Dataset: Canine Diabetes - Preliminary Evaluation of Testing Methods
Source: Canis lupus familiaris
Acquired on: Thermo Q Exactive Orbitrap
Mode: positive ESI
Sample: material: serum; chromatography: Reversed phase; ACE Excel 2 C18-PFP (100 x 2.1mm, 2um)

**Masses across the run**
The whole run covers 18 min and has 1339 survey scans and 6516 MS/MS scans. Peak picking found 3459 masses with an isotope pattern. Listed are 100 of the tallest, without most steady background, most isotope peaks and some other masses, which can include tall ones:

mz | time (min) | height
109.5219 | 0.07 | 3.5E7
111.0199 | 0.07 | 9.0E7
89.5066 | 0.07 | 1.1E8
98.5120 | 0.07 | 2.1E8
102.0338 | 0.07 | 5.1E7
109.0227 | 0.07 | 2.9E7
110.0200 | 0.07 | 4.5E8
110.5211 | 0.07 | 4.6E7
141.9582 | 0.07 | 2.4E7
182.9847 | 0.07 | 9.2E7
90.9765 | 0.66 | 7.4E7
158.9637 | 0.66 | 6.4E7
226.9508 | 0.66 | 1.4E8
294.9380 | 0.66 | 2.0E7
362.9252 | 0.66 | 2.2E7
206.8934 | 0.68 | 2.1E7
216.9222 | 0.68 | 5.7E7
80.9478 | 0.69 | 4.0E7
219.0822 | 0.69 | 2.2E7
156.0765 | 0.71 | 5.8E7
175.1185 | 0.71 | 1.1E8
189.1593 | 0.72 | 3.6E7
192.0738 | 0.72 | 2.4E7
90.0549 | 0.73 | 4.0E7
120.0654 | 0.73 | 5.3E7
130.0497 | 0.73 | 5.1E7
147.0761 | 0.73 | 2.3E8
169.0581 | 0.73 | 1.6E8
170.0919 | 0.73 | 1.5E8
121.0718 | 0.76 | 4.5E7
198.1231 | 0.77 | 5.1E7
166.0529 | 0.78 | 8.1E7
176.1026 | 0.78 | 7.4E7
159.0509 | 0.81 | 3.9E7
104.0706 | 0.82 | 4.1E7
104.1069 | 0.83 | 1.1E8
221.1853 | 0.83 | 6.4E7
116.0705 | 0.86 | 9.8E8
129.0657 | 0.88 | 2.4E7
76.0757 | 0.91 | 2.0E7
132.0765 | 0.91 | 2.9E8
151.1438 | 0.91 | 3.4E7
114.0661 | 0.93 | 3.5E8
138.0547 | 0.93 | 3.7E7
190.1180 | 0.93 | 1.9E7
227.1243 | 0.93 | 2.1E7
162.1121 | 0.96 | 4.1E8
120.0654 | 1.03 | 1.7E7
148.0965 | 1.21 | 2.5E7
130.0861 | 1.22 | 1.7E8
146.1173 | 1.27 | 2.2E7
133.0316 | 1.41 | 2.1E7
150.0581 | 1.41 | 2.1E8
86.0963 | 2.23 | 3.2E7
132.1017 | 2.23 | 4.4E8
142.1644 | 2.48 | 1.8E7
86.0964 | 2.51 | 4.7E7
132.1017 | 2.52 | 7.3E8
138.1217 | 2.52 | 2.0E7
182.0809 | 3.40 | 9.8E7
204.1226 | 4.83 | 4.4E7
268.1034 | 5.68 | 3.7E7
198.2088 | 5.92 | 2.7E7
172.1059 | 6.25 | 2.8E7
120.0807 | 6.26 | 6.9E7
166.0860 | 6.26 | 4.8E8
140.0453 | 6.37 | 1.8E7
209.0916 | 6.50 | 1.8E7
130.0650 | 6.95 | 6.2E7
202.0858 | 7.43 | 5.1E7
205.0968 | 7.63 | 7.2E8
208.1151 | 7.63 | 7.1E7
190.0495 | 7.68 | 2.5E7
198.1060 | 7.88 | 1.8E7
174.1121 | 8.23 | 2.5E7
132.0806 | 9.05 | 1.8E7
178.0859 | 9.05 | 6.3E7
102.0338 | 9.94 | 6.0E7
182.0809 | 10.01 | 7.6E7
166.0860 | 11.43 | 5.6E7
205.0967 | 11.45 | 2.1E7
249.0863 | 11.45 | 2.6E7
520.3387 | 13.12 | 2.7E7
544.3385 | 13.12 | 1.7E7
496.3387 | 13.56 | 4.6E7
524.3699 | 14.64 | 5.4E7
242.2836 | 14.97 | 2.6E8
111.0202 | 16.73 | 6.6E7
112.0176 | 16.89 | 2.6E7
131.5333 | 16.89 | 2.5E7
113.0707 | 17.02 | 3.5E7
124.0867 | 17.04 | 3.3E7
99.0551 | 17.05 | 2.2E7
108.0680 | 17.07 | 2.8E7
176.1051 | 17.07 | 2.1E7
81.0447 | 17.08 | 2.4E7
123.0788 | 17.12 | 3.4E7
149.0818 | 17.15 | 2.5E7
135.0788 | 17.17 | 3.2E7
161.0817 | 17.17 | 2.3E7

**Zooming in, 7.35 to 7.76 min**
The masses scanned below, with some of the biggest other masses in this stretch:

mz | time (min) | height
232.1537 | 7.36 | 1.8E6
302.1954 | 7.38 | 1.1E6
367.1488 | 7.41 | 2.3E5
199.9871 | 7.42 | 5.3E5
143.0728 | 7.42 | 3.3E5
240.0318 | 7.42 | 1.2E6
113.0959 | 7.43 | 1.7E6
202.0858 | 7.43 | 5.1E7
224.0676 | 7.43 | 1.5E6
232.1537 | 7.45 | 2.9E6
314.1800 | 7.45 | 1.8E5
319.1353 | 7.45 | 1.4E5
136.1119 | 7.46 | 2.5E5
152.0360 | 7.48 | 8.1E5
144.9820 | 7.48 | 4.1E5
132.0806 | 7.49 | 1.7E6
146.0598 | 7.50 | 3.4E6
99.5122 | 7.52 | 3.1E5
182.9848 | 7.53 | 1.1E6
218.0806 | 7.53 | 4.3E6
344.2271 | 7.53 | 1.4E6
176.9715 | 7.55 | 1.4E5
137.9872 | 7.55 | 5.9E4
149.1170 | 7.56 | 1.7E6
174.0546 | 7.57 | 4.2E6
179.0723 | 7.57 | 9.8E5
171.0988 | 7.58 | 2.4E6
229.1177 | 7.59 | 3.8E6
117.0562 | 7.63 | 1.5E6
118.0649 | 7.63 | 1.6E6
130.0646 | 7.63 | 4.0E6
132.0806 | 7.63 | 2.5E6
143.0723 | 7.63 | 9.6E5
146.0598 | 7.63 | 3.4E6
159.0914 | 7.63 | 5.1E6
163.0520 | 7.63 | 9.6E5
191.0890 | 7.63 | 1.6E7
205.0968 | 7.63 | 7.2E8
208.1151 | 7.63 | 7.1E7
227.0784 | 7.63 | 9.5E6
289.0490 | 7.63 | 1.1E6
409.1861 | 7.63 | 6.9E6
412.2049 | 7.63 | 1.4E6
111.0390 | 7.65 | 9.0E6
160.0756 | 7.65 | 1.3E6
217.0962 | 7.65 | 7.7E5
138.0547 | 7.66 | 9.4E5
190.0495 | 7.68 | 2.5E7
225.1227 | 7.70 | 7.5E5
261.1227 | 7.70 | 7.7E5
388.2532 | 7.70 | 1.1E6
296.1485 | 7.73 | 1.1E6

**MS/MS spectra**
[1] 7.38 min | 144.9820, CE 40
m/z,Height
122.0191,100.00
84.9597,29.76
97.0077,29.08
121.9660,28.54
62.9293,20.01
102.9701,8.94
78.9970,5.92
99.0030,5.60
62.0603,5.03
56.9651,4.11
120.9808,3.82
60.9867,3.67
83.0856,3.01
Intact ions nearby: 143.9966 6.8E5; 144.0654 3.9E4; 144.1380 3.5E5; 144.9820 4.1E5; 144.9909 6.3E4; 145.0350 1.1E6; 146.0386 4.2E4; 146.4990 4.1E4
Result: Reads as inorganic or metal-containing ion. (p = 0.80) The spectrum may be mixed.

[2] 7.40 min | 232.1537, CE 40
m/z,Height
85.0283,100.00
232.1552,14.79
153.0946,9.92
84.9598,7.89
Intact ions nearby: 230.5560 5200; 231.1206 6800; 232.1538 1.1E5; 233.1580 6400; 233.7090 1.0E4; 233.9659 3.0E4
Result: Composition C11H22NO4+; not identified further. (p = 0.92).
Annotated peaks: 85.0283 C4H5O2+ loss of C7H17NO2; 232.1552 C11H22NO4+ precursor

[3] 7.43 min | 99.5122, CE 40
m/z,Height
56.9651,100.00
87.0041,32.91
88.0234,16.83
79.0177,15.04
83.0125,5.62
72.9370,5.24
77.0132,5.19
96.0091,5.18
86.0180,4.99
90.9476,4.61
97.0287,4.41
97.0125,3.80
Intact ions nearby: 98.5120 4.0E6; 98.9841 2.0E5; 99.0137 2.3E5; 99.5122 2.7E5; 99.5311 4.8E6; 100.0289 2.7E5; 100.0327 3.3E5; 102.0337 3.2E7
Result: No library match. Formula: undetermined. The spectrum may be mixed.

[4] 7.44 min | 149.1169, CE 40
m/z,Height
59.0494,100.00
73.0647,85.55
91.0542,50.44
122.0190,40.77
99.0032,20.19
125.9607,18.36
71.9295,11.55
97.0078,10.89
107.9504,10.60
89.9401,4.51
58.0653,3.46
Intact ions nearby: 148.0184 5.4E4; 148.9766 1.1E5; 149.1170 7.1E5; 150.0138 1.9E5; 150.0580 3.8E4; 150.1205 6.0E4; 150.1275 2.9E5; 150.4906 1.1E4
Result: Likely formula C7H16O3 ([M+H]+, ion C7H17O3+). (p = 0.91).
Annotated peaks: 59.0494 C3H7O+ loss of C4H10O2; 73.0647 C4H9O+ loss of C3H8O2

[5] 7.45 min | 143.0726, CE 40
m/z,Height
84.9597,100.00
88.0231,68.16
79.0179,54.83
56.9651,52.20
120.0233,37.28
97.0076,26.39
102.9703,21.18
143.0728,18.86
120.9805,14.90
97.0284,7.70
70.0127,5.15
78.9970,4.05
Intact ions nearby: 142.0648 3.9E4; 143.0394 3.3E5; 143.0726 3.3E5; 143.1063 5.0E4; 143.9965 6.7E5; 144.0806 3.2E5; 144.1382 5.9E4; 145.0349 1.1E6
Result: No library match. Formula: undetermined. The spectrum may be mixed.

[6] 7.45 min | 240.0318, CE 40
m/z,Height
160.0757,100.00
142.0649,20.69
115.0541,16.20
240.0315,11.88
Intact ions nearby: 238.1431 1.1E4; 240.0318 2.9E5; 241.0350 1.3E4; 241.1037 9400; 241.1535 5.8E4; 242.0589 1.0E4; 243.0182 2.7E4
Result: Likely formula C10H9NO4S ([M+H]+, ion C10H10NO4S+). (p = 0.99).
Annotated peaks: 115.0541 C9H7+ loss of CH3NO4S; 142.0649 C10H8N+ loss of H2O4S; 160.0757 C10H10NO+ loss of SO3; 240.0315 C10H10NO4S+ precursor
Chance of each structure for C10H9NO4S [M+H]+: Cc1cc(OS(=O)(=O)O)nc2ccccc12 (in silico) (0.09); quinolin-2-ylmethyl hydrogen sulfate, O=S(=O)(O)OCc1ccc2ccccc2n1 (in silico) (0.04); not listed (0.87)

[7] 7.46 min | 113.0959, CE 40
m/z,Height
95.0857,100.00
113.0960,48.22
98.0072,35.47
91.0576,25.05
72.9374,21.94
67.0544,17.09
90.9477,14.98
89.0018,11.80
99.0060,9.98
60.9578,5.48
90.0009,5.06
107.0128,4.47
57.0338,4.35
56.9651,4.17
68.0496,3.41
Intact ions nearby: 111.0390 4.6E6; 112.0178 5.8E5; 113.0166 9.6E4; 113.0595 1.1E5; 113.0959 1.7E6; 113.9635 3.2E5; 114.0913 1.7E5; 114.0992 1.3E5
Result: Likely formula C7H12O ([M+H]+, ion C7H13O+). (p = 0.97). Likely class: Organooxygen compounds.
Annotated peaks: 57.0338 C3H5O+ loss of C4H8; 67.0544 C5H7+ loss of C2H6O; 95.0857 C7H11+ loss of H2O; 113.0960 C7H13O+ precursor
Chance of each structure for C7H12O [M+H]+: 2-methylcyclohexanone, CC1CCCCC1=O (0.29); 4-Heptenal, CCC=CCCC=O (0.08); not listed (0.63)

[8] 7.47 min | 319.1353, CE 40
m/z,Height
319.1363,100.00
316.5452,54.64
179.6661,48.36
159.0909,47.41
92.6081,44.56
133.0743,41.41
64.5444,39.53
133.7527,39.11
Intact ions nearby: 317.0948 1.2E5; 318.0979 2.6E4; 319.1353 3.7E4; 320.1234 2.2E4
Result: Best ion formula, uncertain: C12H24NaO8+. Another ion of the same compound would help confirm this. Some main peaks are unassigned, so the spectrum may be mixed.

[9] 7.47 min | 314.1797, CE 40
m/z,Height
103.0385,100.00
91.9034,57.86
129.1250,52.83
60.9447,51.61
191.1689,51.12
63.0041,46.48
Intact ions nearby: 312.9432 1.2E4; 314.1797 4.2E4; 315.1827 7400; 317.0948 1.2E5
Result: Best ion formula, uncertain: C12H28NO8+. This scan alone may not settle the call. Some main peaks are unassigned, so the spectrum may be mixed.

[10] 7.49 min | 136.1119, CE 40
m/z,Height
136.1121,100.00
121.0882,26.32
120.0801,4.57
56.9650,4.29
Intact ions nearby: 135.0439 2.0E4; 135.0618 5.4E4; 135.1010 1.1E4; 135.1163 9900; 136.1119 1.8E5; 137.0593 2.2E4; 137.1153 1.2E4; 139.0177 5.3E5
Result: Composition C9H14N+; not identified further. (p = 1.00).
Annotated peaks: 120.0801 C8H10N+ loss of CH4; 121.0882 C8H11N+•; 136.1121 C9H14N+ precursor

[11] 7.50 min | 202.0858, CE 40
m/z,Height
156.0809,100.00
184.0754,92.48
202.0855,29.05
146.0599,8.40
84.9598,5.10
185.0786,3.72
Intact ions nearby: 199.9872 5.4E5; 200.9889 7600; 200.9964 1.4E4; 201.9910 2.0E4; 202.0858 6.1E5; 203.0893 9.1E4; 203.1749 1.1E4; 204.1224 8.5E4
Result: Ion C12H12NO2+; neutral C12H11NO2, RDBE 8; structure open.
Annotated peaks: 146.0599 C9H8NO+ loss of C3H4O; 156.0809 C11H10N+ loss of CH2O2; 184.0754 C12H10NO+ loss of H2O; 202.0855 C12H12NO2+ precursor

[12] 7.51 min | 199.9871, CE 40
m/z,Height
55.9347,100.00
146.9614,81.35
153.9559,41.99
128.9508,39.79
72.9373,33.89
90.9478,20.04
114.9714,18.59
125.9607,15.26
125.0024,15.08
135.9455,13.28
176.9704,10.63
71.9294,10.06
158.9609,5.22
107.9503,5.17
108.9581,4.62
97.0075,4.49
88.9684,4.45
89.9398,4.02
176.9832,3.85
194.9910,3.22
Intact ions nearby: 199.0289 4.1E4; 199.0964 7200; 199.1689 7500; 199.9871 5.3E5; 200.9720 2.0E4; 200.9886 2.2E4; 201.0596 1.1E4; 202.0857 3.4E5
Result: Reads as inorganic or metal-containing ion. (p = 0.80)

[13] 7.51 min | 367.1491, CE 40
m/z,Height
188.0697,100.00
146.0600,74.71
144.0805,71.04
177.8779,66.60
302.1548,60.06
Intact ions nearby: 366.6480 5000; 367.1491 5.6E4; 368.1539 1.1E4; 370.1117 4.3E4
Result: Composition C17H23N2O7+; not identified further. (p = 0.95).
Annotated peaks: 144.0805 C10H10N+; 146.0600 C9H8NO+; 188.0697 C11H10NO2+ loss of C6H13NO5
Chance of each structure for C17H22N2O7 [M+H]+: O=C(O)C(Cc1c[nH]c2ccccc12)NCC(=O)C(O)C(O)C(O)CO (0.12); N-(1-Deoxy-1-fructosyl)tryptophan, O=C(O)C(Cc1c[nH]c2ccccc12)NCC1(O)OC(CO)C(O)C1O (0.04); O=C(O)C(Cc1c[nH]c2ccccc12)NC1OC(CO)C(O)C(O)C1O (0.04); O=C(O)C(Cc1c[nH]c2ccccc12)NCC1(O)OCC(O)C(O)C1O (0.03); not listed (0.77)

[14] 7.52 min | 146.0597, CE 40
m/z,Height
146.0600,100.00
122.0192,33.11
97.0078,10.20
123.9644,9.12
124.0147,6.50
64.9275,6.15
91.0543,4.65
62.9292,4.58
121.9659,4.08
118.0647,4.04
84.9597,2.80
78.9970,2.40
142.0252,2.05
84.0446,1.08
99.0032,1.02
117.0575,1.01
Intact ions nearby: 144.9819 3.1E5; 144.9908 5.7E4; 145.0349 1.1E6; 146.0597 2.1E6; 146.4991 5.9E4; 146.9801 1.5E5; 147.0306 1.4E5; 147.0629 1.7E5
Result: Best ion formula, uncertain: C9H8NO+.

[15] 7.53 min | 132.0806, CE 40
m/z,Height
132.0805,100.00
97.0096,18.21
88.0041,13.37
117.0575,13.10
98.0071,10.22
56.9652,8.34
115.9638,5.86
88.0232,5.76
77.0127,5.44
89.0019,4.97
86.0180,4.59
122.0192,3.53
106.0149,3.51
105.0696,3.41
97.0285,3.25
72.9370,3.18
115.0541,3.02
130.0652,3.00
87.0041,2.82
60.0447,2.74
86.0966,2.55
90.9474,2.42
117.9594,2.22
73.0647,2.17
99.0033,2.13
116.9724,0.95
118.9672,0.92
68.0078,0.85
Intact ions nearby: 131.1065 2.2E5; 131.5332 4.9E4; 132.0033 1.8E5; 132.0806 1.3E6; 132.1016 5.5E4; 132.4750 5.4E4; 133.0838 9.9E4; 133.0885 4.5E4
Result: Composition C9H10N+; not identified further. This scan alone may not settle the call.

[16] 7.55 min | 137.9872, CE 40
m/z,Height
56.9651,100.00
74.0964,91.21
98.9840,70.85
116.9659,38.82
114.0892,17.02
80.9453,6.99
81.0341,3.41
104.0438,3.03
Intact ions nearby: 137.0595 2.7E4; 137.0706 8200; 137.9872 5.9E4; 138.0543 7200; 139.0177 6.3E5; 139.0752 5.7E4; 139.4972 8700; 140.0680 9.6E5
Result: Reads as inorganic or metal-containing ion. (p = 0.80)

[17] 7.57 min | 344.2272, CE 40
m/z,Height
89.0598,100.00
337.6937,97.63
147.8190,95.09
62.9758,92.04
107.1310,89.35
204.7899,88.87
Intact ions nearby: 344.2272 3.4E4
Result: Tentatively heptaethylene glycol, OCCOCCOCCOCCOCCOCCOCCO (C14H30O8, [M+NH4]+). Some main peaks are unassigned, so the spectrum may be mixed.

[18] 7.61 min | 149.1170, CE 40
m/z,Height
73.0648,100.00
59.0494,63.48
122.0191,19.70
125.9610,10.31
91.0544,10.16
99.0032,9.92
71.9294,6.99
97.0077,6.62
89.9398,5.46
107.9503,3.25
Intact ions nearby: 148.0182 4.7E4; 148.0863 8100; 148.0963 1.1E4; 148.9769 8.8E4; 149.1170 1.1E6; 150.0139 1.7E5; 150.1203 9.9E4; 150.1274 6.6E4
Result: Likely formula C7H16O3 ([M+H]+, ion C7H17O3+). (p = 0.92). Likely class: Organooxygen compounds.
Annotated peaks: 59.0494 C3H7O+ loss of C4H10O2; 73.0648 C4H9O+ loss of C3H8O2

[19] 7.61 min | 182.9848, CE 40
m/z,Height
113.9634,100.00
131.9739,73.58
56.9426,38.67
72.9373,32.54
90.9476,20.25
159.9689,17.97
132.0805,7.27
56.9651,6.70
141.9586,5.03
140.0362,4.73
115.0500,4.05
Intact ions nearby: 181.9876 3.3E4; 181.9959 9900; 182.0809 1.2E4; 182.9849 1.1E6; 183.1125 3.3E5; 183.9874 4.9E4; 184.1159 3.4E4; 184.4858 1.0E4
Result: Reads as inorganic or metal-containing ion. (p = 0.80)

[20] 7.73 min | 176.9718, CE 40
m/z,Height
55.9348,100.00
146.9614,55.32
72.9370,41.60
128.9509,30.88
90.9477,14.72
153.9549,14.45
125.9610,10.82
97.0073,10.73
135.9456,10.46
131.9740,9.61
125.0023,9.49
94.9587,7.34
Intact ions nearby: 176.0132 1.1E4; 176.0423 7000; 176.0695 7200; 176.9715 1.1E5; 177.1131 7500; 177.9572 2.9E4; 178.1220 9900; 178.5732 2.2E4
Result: Reads as inorganic or metal-containing ion. (p = 0.80)

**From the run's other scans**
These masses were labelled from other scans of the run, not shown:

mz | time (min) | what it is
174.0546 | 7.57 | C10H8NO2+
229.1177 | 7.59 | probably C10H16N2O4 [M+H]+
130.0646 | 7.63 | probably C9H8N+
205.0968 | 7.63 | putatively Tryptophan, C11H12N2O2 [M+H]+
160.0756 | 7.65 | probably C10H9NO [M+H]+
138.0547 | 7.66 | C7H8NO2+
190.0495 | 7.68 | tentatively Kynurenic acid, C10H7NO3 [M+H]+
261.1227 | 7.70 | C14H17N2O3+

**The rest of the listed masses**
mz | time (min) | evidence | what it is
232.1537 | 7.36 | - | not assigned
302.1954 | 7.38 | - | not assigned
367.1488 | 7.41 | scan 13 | C17H23N2O7+
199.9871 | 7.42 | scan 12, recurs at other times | probably an inorganic or metal-containing ion (perhaps background, or a peak's tail)
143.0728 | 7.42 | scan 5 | not assigned
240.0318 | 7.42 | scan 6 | probably C10H9NO4S [M+H]+
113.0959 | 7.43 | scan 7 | probably C7H12O [M+H]+
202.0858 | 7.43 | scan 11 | C12H12NO2+
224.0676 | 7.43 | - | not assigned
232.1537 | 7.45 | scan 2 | C11H22NO4+
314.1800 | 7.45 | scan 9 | tentatively C12H28NO8+ (the spectrum may be mixed)
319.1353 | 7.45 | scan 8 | tentatively C12H24NaO8+ (the spectrum may be mixed)
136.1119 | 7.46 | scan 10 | C9H14N+
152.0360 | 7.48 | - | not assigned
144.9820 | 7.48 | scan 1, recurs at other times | probably an inorganic or metal-containing ion (perhaps background, or a peak's tail)
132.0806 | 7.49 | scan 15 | probably C9H10N+
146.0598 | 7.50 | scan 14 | tentatively C9H8NO+
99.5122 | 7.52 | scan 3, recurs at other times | not assigned (perhaps background, or a peak's tail)
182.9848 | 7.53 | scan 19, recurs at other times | probably an inorganic or metal-containing ion (perhaps background, or a peak's tail)
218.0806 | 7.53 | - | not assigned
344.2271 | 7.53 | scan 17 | tentatively heptaethylene glycol, C14H30O8 [M+NH4]+ (the spectrum may be mixed), usually a lab contaminant
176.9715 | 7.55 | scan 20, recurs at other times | probably an inorganic or metal-containing ion (perhaps background, or a peak's tail)
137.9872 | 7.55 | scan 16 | probably an inorganic or metal-containing ion
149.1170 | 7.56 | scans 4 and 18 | probably C7H16O3 [M+H]+
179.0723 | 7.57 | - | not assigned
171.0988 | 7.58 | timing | probably [M+Na]+ of the molecule that gives 149.1170 (C7H16O3)
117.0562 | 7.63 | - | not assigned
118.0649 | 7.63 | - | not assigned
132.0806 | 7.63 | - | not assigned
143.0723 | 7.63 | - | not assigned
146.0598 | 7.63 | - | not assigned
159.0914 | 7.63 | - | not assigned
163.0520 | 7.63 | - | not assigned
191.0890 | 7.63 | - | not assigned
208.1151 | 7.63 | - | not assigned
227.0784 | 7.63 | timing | probably [M+Na]+ of the molecule that gives 205.0968 (putatively Tryptophan)
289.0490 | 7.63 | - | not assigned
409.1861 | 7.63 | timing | probably [2M+H]+ of the molecule that gives 205.0968 (putatively Tryptophan)
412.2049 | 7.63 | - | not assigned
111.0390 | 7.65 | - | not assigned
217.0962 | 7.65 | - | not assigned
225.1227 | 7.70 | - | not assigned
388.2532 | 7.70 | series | probably an ethoxylated polymer, in a series with steps of C2H4O
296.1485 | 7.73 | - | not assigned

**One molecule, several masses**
- At 7.56 min, 2 masses probably come from one molecule, C7H16O3: 149.1170 [M+H]+ and 171.0988 [M+Na]+.
- At 7.63 min, 3 masses probably come from one molecule, putatively Tryptophan (C11H12N2O2): 205.0968 [M+H]+, 227.0784 [M+Na]+ and 409.1861 [2M+H]+.